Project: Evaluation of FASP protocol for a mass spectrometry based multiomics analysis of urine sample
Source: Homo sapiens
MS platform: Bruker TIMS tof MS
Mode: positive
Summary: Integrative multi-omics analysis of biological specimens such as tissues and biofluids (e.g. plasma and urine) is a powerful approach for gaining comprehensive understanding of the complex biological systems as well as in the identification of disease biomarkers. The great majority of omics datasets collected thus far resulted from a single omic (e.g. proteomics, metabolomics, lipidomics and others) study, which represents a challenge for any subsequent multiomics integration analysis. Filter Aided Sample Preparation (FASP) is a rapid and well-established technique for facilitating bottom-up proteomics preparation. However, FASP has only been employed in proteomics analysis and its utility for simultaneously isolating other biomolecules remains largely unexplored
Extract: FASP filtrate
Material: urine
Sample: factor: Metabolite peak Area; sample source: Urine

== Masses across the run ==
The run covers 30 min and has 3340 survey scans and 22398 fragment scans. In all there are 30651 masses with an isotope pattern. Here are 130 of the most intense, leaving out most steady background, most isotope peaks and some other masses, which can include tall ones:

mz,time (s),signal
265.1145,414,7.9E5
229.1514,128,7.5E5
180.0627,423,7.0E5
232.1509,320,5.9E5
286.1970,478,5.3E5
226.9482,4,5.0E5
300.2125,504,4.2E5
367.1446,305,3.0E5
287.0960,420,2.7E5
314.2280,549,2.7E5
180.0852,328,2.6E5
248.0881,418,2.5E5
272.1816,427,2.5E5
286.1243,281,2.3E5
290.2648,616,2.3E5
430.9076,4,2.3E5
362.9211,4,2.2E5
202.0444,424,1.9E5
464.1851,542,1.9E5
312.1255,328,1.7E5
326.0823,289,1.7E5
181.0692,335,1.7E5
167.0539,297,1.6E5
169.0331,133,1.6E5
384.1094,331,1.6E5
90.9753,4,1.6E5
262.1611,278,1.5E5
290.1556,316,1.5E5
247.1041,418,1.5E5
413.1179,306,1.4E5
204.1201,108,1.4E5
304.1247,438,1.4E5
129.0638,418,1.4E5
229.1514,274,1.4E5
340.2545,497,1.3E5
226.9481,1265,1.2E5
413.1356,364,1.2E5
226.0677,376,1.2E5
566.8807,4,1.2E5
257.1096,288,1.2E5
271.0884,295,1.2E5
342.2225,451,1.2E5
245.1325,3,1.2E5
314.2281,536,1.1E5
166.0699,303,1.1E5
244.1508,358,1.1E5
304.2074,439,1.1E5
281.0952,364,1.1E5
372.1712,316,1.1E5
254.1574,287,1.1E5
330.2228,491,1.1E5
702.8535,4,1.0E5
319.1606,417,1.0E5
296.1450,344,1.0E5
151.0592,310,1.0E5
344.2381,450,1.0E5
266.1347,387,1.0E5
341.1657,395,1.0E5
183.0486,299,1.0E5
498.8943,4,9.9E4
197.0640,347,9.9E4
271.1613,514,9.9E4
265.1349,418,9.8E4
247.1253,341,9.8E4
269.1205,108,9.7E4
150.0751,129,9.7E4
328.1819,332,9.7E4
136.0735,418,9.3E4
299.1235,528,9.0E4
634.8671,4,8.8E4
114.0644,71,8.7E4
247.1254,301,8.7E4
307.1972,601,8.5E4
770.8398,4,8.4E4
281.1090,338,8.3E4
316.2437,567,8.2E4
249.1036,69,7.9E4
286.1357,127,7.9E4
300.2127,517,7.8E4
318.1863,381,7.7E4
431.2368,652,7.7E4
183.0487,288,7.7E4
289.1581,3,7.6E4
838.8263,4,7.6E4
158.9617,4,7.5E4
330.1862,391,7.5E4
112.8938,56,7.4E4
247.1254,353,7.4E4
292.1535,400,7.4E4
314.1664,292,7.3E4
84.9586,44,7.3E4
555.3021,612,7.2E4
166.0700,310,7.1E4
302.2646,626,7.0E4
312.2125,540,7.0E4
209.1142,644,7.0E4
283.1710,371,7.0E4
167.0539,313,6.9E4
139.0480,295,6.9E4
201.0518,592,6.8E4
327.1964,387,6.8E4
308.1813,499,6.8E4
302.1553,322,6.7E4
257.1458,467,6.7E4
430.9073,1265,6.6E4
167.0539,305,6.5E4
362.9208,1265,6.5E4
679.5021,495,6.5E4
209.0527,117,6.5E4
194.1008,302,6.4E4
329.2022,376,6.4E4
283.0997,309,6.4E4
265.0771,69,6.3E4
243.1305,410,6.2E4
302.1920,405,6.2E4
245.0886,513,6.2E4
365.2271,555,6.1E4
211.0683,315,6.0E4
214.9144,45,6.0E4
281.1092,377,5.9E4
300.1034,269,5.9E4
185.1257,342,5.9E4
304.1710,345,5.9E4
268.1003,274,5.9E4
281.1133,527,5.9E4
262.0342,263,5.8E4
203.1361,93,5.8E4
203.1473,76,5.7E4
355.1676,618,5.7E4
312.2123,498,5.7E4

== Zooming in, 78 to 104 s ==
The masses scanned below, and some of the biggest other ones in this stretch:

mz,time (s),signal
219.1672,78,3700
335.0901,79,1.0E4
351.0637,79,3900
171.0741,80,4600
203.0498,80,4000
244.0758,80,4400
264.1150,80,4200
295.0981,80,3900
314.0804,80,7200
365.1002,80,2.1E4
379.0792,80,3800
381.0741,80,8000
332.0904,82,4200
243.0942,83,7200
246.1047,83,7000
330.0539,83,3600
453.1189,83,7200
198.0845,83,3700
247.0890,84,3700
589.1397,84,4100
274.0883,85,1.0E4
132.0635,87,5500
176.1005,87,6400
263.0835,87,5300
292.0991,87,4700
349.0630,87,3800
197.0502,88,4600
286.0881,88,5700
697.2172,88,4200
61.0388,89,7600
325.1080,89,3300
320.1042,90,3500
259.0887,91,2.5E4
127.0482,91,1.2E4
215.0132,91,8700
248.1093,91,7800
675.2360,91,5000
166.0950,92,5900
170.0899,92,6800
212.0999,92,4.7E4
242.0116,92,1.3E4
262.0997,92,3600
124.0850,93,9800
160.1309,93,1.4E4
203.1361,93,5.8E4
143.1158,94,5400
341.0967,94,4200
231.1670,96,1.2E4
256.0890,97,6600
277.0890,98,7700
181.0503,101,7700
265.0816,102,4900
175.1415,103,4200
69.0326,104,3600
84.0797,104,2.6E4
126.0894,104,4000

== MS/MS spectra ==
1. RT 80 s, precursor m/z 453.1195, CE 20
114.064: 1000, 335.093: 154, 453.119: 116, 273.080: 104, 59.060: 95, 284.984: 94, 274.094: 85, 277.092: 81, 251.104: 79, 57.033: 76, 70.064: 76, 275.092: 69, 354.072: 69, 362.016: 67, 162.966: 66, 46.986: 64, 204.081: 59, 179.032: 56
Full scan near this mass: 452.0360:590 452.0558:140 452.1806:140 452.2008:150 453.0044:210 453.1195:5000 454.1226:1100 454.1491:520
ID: Small ions: 70.064 C4H8N+, 59.060 C2H7N2+, 57.033 C3H5O+.

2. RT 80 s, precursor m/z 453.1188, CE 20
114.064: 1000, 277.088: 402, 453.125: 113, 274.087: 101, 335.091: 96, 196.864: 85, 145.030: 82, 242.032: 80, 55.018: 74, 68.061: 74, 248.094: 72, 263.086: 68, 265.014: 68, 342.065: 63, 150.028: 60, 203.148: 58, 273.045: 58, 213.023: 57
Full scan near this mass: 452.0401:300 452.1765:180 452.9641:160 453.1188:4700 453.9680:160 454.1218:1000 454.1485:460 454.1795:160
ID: Neutral losses: C6H8O6 to 277.088. Small ions: 114.064 C4H8N3O+, 55.018 C3H3O+. Ranked ion formulas (unconfirmed): C22H21N4O5S+ 0.44.

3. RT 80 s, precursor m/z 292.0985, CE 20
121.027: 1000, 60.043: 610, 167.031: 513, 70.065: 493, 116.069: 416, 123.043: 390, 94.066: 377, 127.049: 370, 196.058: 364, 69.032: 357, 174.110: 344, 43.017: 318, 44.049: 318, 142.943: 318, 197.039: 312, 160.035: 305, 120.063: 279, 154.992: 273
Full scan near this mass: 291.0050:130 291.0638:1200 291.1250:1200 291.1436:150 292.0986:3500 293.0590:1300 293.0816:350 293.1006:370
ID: Neutral losses: C6H8O6 to 116.069. Tentative composition C11H18NO8+. This ion alone may not settle the call.

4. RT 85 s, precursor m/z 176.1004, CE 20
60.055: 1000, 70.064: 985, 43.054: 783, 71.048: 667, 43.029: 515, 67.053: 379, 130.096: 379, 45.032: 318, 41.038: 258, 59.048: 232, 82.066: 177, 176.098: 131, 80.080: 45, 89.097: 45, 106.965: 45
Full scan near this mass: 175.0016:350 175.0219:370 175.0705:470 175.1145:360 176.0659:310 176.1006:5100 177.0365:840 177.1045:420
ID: C6H14N3O3+; most likely C6H13N3O3 as [M+H]+. No structure assigned.
Candidates for C6H13N3O3 [M+H]+, with the chance of each: 5-Guanidino-2-hydroxypentanoic acid, N=C(N)NCCCC(O)C(=O)O 35% | something else 65%

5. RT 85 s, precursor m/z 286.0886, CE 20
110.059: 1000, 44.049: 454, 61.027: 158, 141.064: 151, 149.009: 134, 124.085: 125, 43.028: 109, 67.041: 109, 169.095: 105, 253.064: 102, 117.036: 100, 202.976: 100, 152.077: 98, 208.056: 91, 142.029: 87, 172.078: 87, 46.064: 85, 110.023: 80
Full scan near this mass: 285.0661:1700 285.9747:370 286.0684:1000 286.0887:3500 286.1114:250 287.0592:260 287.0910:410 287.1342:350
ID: Neutral losses: C6H8O6 to 110.059. Tentative composition C12H16NO7+. This scan alone may not settle the call.
Candidates for C12H15NO7 [M+H]+, with the chance of each: Nc1ccc(OC2OC(C(=O)O)C(O)C(O)C2O)cc1 15% | Nc1ccccc1OC1OC(C(=O)O)C(O)C(O)C1O 9% | 6-(3-aminophenoxy)-3,4,5-trihydroxyoxane-2-carboxylic acid, Nc1cccc(OC2OC(C(=O)O)C(O)C(O)C2O)c1 4% | something else 72%

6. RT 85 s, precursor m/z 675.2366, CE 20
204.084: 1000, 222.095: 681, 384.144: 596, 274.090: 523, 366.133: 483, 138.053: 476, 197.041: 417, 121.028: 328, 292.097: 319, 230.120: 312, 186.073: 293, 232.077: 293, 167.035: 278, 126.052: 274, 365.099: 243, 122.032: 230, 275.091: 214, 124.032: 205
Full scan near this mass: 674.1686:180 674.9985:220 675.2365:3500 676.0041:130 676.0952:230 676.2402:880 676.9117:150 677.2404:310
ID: 6'-SLN, CC(=O)NC1C(O)OC(CO)C(OC2OC(COC3(C(=O)O)CC(O)C(NC(C)=O)C(C(O)C(O)CO)O3)C(O)C(O)C2O)C1O or a close isomer (C25H42N2O19, [M+H]+). Class: Organooxygen compounds.
Candidates for C25H42N2O19 [M+H]+, with the chance of each: 6'-SLN, CC(=O)NC1C(O)OC(CO)C(OC2OC(COC3(C(=O)O)CC(O)C(NC(C)=O)C(C(O)C(O)CO)O3)C(O)C(O)C2O)C1O 25% | Adgggg, CC(=O)NC1C(O)CC(OC2C(O)C(CO)OC(OC3C(O)C(CO)OC(O)C3NC(C)=O)C2O)(C(=O)O)OC1C(O)C(O)CO 12% | 3'-SLN, CC(=O)NC1C(O)OC(CO)C(OC2OC(CO)C(O)C(OC3(C(=O)O)CC(O)C(NC(C)=O)C(C(O)C(O)CO)O3)C2O)C1O 8% | something else 55%

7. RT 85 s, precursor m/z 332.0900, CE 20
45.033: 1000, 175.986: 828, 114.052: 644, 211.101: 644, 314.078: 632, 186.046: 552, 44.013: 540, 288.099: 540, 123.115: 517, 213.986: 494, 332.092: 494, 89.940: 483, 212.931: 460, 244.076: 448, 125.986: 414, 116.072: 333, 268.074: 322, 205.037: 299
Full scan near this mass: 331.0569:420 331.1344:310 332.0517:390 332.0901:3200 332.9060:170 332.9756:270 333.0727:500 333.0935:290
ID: Neutral losses: H2O to 314.078, CO2 to 288.099, CH2O2 + H2O to 268.074. Small ions: 45.033 C2H5O+.

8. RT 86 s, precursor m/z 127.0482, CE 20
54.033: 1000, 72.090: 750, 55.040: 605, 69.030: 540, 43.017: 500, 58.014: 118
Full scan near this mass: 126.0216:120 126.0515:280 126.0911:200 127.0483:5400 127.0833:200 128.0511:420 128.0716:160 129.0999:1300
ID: Ion formula C5H7N2O2+; adduct and structure open. Possibly formed in the source.

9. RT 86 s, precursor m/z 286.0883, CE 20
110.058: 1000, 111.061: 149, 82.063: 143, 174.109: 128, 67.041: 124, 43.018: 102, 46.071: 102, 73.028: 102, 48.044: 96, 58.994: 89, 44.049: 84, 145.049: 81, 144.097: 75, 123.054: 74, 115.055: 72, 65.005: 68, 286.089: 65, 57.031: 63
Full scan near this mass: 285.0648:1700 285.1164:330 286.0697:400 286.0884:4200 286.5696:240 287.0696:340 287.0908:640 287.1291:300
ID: Neutral losses: C6H8O6 to 110.058. Tentative composition C12H16NO7+. This scan alone may not settle the call.
Candidates for C12H15NO7 [M+H]+, with the chance of each: Nc1ccc(OC2OC(C(=O)O)C(O)C(O)C2O)cc1 15% | Nc1ccccc1OC1OC(C(=O)O)C(O)C(O)C1O 9% | 6-(3-aminophenoxy)-3,4,5-trihydroxyoxane-2-carboxylic acid, Nc1cccc(OC2OC(C(=O)O)C(O)C(O)C2O)c1 4% | something else 72%

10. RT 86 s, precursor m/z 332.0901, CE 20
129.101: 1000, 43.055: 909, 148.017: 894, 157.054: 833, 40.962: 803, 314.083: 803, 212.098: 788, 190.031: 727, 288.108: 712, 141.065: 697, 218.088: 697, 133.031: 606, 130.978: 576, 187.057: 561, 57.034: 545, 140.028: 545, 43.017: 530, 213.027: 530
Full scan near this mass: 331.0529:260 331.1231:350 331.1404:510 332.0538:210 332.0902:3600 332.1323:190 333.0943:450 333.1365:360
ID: Neutral losses: H2O to 314.083. Small ions: 57.034 C3H5O+, 43.055 C3H7+, 43.017 C2H3O+.

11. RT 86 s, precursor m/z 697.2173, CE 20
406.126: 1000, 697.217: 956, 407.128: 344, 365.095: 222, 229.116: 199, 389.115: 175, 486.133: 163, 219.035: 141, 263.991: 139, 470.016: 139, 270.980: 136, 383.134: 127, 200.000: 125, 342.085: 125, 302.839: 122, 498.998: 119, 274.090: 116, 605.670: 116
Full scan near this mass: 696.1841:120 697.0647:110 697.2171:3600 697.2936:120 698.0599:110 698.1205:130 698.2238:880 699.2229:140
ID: Appears at about the same time as scan 6, and the two masses fit one molecule, C25H42N2O19, as [M+H]+ there and [M+Na]+ here. That would make the ion C25H42N2NaO19+.
Candidates for C25H42N2O19 [M+Na]+, with the chance of each: CC(=O)NC(C=O)C(O)C(OC1OC(COC2(C(=O)O)CC(O)C(NC(C)=O)C(C(O)C(O)CO)O2)C(O)C(O)C1O)C(O)CO 12% | 3'-SLN, CC(=O)NC1C(O)OC(CO)C(OC2OC(CO)C(O)C(OC3(C(=O)O)CC(O)C(NC(C)=O)C(C(O)C(O)CO)O3)C2O)C1O 9% | 3-Sialyl-N-acetyllactosamine, CC(=O)NC1OC(CO)C(OC2OC(CO)C(O)C(OC3(C(=O)O)CC(O)C(NC(C)=O)C(C(O)C(O)CO)O3)C2O)C(O)C1O 3% | CC(=O)NC1C(O)OC(COC2(C(=O)O)CC(O)C(NC(C)=O)C(C(O)C(O)CO)O2)C(OC2OC(CO)C(O)C(O)C2O)C1O 3% | something else 73%

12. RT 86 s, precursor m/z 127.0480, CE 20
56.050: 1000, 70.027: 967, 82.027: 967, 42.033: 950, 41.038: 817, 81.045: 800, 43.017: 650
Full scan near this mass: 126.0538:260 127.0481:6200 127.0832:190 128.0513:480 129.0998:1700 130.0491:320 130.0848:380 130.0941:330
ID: Ion formula C5H7N2O2+; adduct and structure open. Possibly formed in the source.

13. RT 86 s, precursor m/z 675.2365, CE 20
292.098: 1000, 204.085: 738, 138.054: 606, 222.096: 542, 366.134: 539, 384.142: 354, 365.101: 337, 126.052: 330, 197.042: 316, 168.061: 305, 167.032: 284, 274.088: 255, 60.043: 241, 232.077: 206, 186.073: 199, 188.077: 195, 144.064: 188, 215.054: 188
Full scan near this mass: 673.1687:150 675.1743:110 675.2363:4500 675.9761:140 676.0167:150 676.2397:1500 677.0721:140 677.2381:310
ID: 6'-SLN, CC(=O)NC1C(O)OC(CO)C(OC2OC(COC3(C(=O)O)CC(O)C(NC(C)=O)C(C(O)C(O)CO)O3)C(O)C(O)C2O)C1O or a close isomer (C25H42N2O19, [M+H]+). Class: Organooxygen compounds.
Candidates for C25H42N2O19 [M+H]+, with the chance of each: 6'-SLN, CC(=O)NC1C(O)OC(CO)C(OC2OC(COC3(C(=O)O)CC(O)C(NC(C)=O)C(C(O)C(O)CO)O3)C(O)C(O)C2O)C1O 25% | Adgggg, CC(=O)NC1C(O)CC(OC2C(O)C(CO)OC(OC3C(O)C(CO)OC(O)C3NC(C)=O)C2O)(C(=O)O)OC1C(O)C(O)CO 16% | CC(=O)NC1C(O)CC(OCC2OC(OC3C(O)C(CO)OC(O)C3NC(C)=O)C(O)C(O)C2O)(C(=O)O)OC1C(O)C(O)CO 9% | 3'-SLN, CC(=O)NC1C(O)OC(CO)C(OC2OC(CO)C(O)C(OC3(C(=O)O)CC(O)C(NC(C)=O)C(C(O)C(O)CO)O3)C2O)C1O 5% | CC(=O)NC1C(O)OC(COC2(C(=O)O)CC(O)C(NC(C)=O)C(C(O)C(O)CO)O2)C(OC2OC(CO)C(O)C(O)C2O)C1O 3% | something else 42%

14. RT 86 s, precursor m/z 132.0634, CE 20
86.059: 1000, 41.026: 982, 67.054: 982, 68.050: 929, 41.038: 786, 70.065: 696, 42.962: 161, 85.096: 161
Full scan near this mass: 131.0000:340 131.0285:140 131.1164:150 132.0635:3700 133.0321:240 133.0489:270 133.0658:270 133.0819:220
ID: Neutral losses: CH2O2 to 86.059. Likely 4-hydroxyproline, O=C(O)C1CC(O)CN1 (C5H9NO3, [M+H]+). Class: Carboxylic acids and derivatives.
Candidates for C5H9NO3 [M+H]+, with the chance of each: 4-hydroxyproline, O=C(O)C1CC(O)CN1 78% | Proline, 1-hydroxy-, O=C(O)C1CCCN1O 7% | something else 15%

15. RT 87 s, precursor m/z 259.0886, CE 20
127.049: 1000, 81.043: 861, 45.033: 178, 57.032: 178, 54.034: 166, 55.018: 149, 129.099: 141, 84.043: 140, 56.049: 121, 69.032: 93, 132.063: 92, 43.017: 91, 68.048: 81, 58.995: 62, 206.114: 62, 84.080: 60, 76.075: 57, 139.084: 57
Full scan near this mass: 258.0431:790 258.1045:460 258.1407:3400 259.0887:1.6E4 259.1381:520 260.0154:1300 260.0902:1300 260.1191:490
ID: Neutral losses: C5H8O4 to 127.049. C10H15N2O6+; most likely C10H14N2O6 as [M+H]+. No structure assigned. Class: Pyrimidine nucleosides.
Candidates for C10H14N2O6 [M+H]+, with the chance of each: Imidazoleacetic acid riboside, O=C(O)Cc1cn(C2OC(CO)C(O)C2O)cn1 12% | O=C(O)Cc1cncn1C1OC(CO)C(O)C1O 3% | something else 85%

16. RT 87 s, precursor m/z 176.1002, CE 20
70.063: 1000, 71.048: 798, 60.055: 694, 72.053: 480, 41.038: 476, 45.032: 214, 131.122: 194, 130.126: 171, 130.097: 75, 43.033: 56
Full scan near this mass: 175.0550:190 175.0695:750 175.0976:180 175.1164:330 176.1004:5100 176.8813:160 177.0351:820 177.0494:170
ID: C6H14N3O3+; most likely C6H13N3O3 as [M+H]+. No structure assigned. This scan alone may not settle the call.
Candidates for C6H13N3O3 [M+H]+, with the chance of each: 5-Guanidino-2-hydroxypentanoic acid, N=C(N)NCCCC(O)C(=O)O 28% | something else 72%

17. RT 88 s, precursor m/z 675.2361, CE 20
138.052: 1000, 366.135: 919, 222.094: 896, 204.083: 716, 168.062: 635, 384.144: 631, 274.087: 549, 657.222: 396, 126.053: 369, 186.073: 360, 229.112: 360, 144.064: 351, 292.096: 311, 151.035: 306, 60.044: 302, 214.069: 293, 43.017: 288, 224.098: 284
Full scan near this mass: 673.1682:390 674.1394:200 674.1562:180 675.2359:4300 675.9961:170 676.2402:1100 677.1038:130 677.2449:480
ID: 6'-SLN, CC(=O)NC1C(O)OC(CO)C(OC2OC(COC3(C(=O)O)CC(O)C(NC(C)=O)C(C(O)C(O)CO)O3)C(O)C(O)C2O)C1O or a close isomer (C25H42N2O19, [M+H]+). Class: Organooxygen compounds.
Candidates for C25H42N2O19 [M+H]+, with the chance of each: 6'-SLN, CC(=O)NC1C(O)OC(CO)C(OC2OC(COC3(C(=O)O)CC(O)C(NC(C)=O)C(C(O)C(O)CO)O3)C(O)C(O)C2O)C1O 21% | Adgggg, CC(=O)NC1C(O)CC(OC2C(O)C(CO)OC(OC3C(O)C(CO)OC(O)C3NC(C)=O)C2O)(C(=O)O)OC1C(O)C(O)CO 6% | 3'-SLN, CC(=O)NC1C(O)OC(CO)C(OC2OC(CO)C(O)C(OC3(C(=O)O)CC(O)C(NC(C)=O)C(C(O)C(O)CO)O3)C2O)C1O 5% | something else 68%

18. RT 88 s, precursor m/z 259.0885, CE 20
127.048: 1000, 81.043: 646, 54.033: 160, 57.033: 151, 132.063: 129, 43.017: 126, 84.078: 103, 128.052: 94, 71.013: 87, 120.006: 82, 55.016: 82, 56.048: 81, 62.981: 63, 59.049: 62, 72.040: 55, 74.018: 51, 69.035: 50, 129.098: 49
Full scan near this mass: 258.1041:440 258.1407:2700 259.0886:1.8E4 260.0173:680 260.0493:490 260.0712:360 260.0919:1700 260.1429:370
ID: Neutral losses: C5H8O4 to 127.048. C10H15N2O6+; most likely C10H14N2O6 as [M+H]+. No structure assigned. Class: Pyrimidine nucleosides.
Candidates for C10H14N2O6 [M+H]+, with the chance of each: Imidazoleacetic acid riboside, O=C(O)Cc1cn(C2OC(CO)C(O)C2O)cn1 12% | O=C(O)Cc1cncn1C1OC(CO)C(O)C1O 3% | something else 85%

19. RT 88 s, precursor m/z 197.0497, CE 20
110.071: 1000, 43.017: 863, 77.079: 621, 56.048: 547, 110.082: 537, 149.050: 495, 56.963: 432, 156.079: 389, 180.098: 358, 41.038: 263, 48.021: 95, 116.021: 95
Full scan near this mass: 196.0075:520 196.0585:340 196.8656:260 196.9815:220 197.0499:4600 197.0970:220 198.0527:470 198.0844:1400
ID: Small ions: 56.048 C3H6N+, 43.017 C2H3O+.

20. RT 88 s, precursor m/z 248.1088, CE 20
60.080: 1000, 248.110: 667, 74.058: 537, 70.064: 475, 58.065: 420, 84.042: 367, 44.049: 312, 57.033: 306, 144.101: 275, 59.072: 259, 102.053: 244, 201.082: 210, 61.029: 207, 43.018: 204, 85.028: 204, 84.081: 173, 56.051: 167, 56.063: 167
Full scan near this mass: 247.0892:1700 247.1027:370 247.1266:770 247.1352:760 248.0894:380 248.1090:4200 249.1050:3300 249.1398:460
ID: Neutral losses: C6H10O4 to 102.053. Tentatively Malonylcarnitine, C[N+](C)(C)CC(CC(=O)[O-])OC(=O)CC(=O)O or a related isomer (C10H17NO6, [M+H]+). This scan alone may not settle the call.
Candidates for C10H17NO6 [M+H]+, with the chance of each: Malonylcarnitine, C[N+](C)(C)CC(CC(=O)[O-])OC(=O)CC(=O)O 27% | something else 73%

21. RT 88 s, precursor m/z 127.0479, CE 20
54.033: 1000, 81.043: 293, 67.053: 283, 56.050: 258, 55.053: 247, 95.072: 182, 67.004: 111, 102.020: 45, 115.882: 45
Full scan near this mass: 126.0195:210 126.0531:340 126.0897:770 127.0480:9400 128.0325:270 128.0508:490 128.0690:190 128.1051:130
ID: Comes out with scan 15, which has this ion among its fragments, so it may be a piece broken off in the ion source. From this scan alone: Neutral losses: CH2O2 to 81.043. C5H7N2O2+; most likely C5H6N2O2 as [M+H]+. No structure assigned. This scan alone may not settle the call.
Candidates for C5H6N2O2 [M+H]+, with the chance of each: 1-Imidazoleacetic acid, O=C(O)Cn1ccnc1 17% | 4-imidazoleacetic acid, O=C(O)Cc1cnc[nH]1 5% | something else 78%

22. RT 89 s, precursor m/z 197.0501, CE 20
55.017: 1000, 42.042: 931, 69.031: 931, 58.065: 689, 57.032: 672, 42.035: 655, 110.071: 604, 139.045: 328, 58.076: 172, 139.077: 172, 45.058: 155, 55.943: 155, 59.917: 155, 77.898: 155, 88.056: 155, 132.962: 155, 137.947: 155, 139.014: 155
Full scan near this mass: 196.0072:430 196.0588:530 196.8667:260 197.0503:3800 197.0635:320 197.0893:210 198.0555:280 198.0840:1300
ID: Small ions: 57.032 C3H5O+, 55.017 C3H3O+, 42.035 C2H4N+.

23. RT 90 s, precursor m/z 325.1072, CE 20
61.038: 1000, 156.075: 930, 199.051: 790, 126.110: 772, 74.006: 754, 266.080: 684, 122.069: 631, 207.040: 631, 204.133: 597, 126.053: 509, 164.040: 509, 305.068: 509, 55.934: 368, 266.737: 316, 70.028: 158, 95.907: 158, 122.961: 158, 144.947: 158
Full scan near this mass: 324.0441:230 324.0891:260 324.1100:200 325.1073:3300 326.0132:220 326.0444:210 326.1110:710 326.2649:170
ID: Tentative composition C12H21O10+. This scan alone may not settle the call. Some main peaks are unassigned, so the spectrum may be mixed.

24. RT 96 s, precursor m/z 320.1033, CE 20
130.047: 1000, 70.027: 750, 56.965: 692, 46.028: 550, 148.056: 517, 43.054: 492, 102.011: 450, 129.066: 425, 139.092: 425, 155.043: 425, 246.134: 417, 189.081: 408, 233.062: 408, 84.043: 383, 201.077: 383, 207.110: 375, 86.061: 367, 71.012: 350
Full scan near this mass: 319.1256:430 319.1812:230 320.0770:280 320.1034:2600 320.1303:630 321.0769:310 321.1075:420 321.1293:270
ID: Small ions: 86.061 C4H8NO+, 71.012 C3H3O2+, 70.027 C3H4NO+, 43.054 C3H7+.

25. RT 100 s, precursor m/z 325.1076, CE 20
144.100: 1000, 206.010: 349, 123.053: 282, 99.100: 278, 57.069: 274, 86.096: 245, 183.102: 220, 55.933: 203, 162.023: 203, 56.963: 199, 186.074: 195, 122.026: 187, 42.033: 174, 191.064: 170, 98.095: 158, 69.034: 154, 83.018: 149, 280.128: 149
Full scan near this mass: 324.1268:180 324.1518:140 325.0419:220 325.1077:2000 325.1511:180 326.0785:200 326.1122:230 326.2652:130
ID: Small ions: 98.095 C6H12N+, 86.096 C5H12N+, 57.069 C4H9+, 42.033 C2H4N+.

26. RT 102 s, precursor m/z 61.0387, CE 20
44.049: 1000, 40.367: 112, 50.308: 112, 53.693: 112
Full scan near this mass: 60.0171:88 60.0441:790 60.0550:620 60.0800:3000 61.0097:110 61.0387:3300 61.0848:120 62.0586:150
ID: Tentative composition CH5N2O+. This scan alone may not settle the call. Some main peaks are unassigned, so the spectrum may be mixed.

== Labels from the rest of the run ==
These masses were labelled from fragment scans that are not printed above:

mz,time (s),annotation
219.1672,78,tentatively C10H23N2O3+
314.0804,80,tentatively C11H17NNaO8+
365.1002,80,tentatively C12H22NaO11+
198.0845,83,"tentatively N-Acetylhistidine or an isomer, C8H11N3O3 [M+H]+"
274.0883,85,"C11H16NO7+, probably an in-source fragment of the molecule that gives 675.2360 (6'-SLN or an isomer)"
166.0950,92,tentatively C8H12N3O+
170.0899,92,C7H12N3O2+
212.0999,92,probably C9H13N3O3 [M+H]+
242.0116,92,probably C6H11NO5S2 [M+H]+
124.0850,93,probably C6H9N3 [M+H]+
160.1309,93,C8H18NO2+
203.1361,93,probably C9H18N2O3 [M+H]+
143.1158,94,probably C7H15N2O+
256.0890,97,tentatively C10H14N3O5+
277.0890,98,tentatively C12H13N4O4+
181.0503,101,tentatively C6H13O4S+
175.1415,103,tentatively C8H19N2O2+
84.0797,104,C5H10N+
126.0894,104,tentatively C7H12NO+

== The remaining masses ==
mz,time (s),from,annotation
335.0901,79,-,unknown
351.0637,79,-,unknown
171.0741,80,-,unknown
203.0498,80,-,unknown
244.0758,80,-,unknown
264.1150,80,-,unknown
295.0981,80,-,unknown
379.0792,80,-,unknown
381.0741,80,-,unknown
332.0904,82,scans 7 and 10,unknown
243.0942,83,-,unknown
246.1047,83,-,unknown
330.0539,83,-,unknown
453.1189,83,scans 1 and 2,unknown
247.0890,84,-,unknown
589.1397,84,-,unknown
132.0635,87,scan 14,"likely 4-hydroxyproline, C5H9NO3 [M+H]+"
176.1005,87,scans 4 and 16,probably C6H13N3O3 [M+H]+
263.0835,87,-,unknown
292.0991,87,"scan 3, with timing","C11H18NO8+, probably an in-source fragment of the molecule that gives 675.2360 (6'-SLN or an isomer)"
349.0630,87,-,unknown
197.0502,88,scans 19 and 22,unknown
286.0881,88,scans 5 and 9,tentatively C12H16NO7+
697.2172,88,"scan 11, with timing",probably [M+Na]+ of the molecule that gives 675.2360 (6'-SLN or an isomer)
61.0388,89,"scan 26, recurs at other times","tentatively CH5N2O+ (the spectrum may be mixed) (perhaps background, or a peak's tail)"
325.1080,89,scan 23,tentatively C12H21O10+ (the spectrum may be mixed)
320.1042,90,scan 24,unknown
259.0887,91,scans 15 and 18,probably C10H14N2O6 [M+H]+
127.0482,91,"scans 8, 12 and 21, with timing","C5H7N2O2+, probably an in-source fragment of the molecule that gives 259.0887 (C10H14N2O6)"
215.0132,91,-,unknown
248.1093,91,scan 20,"tentatively Malonylcarnitine or an isomer, C10H17NO6 [M+H]+"
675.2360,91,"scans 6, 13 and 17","6'-SLN or an isomer, C25H42N2O19 [M+H]+"
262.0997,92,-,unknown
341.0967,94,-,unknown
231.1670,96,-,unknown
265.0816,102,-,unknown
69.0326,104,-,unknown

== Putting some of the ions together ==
- At 91 s, 2 masses probably come from one molecule, C10H14N2O6: 259.0887 [M+H]+ and 127.0482 fragment.
- At 91 s, 4 masses probably come from one molecule, 6'-SLN or an isomer (C25H42N2O19): 675.2360 [M+H]+, 697.2172 [M+Na]+, 274.0883 fragment and 292.0991 fragment.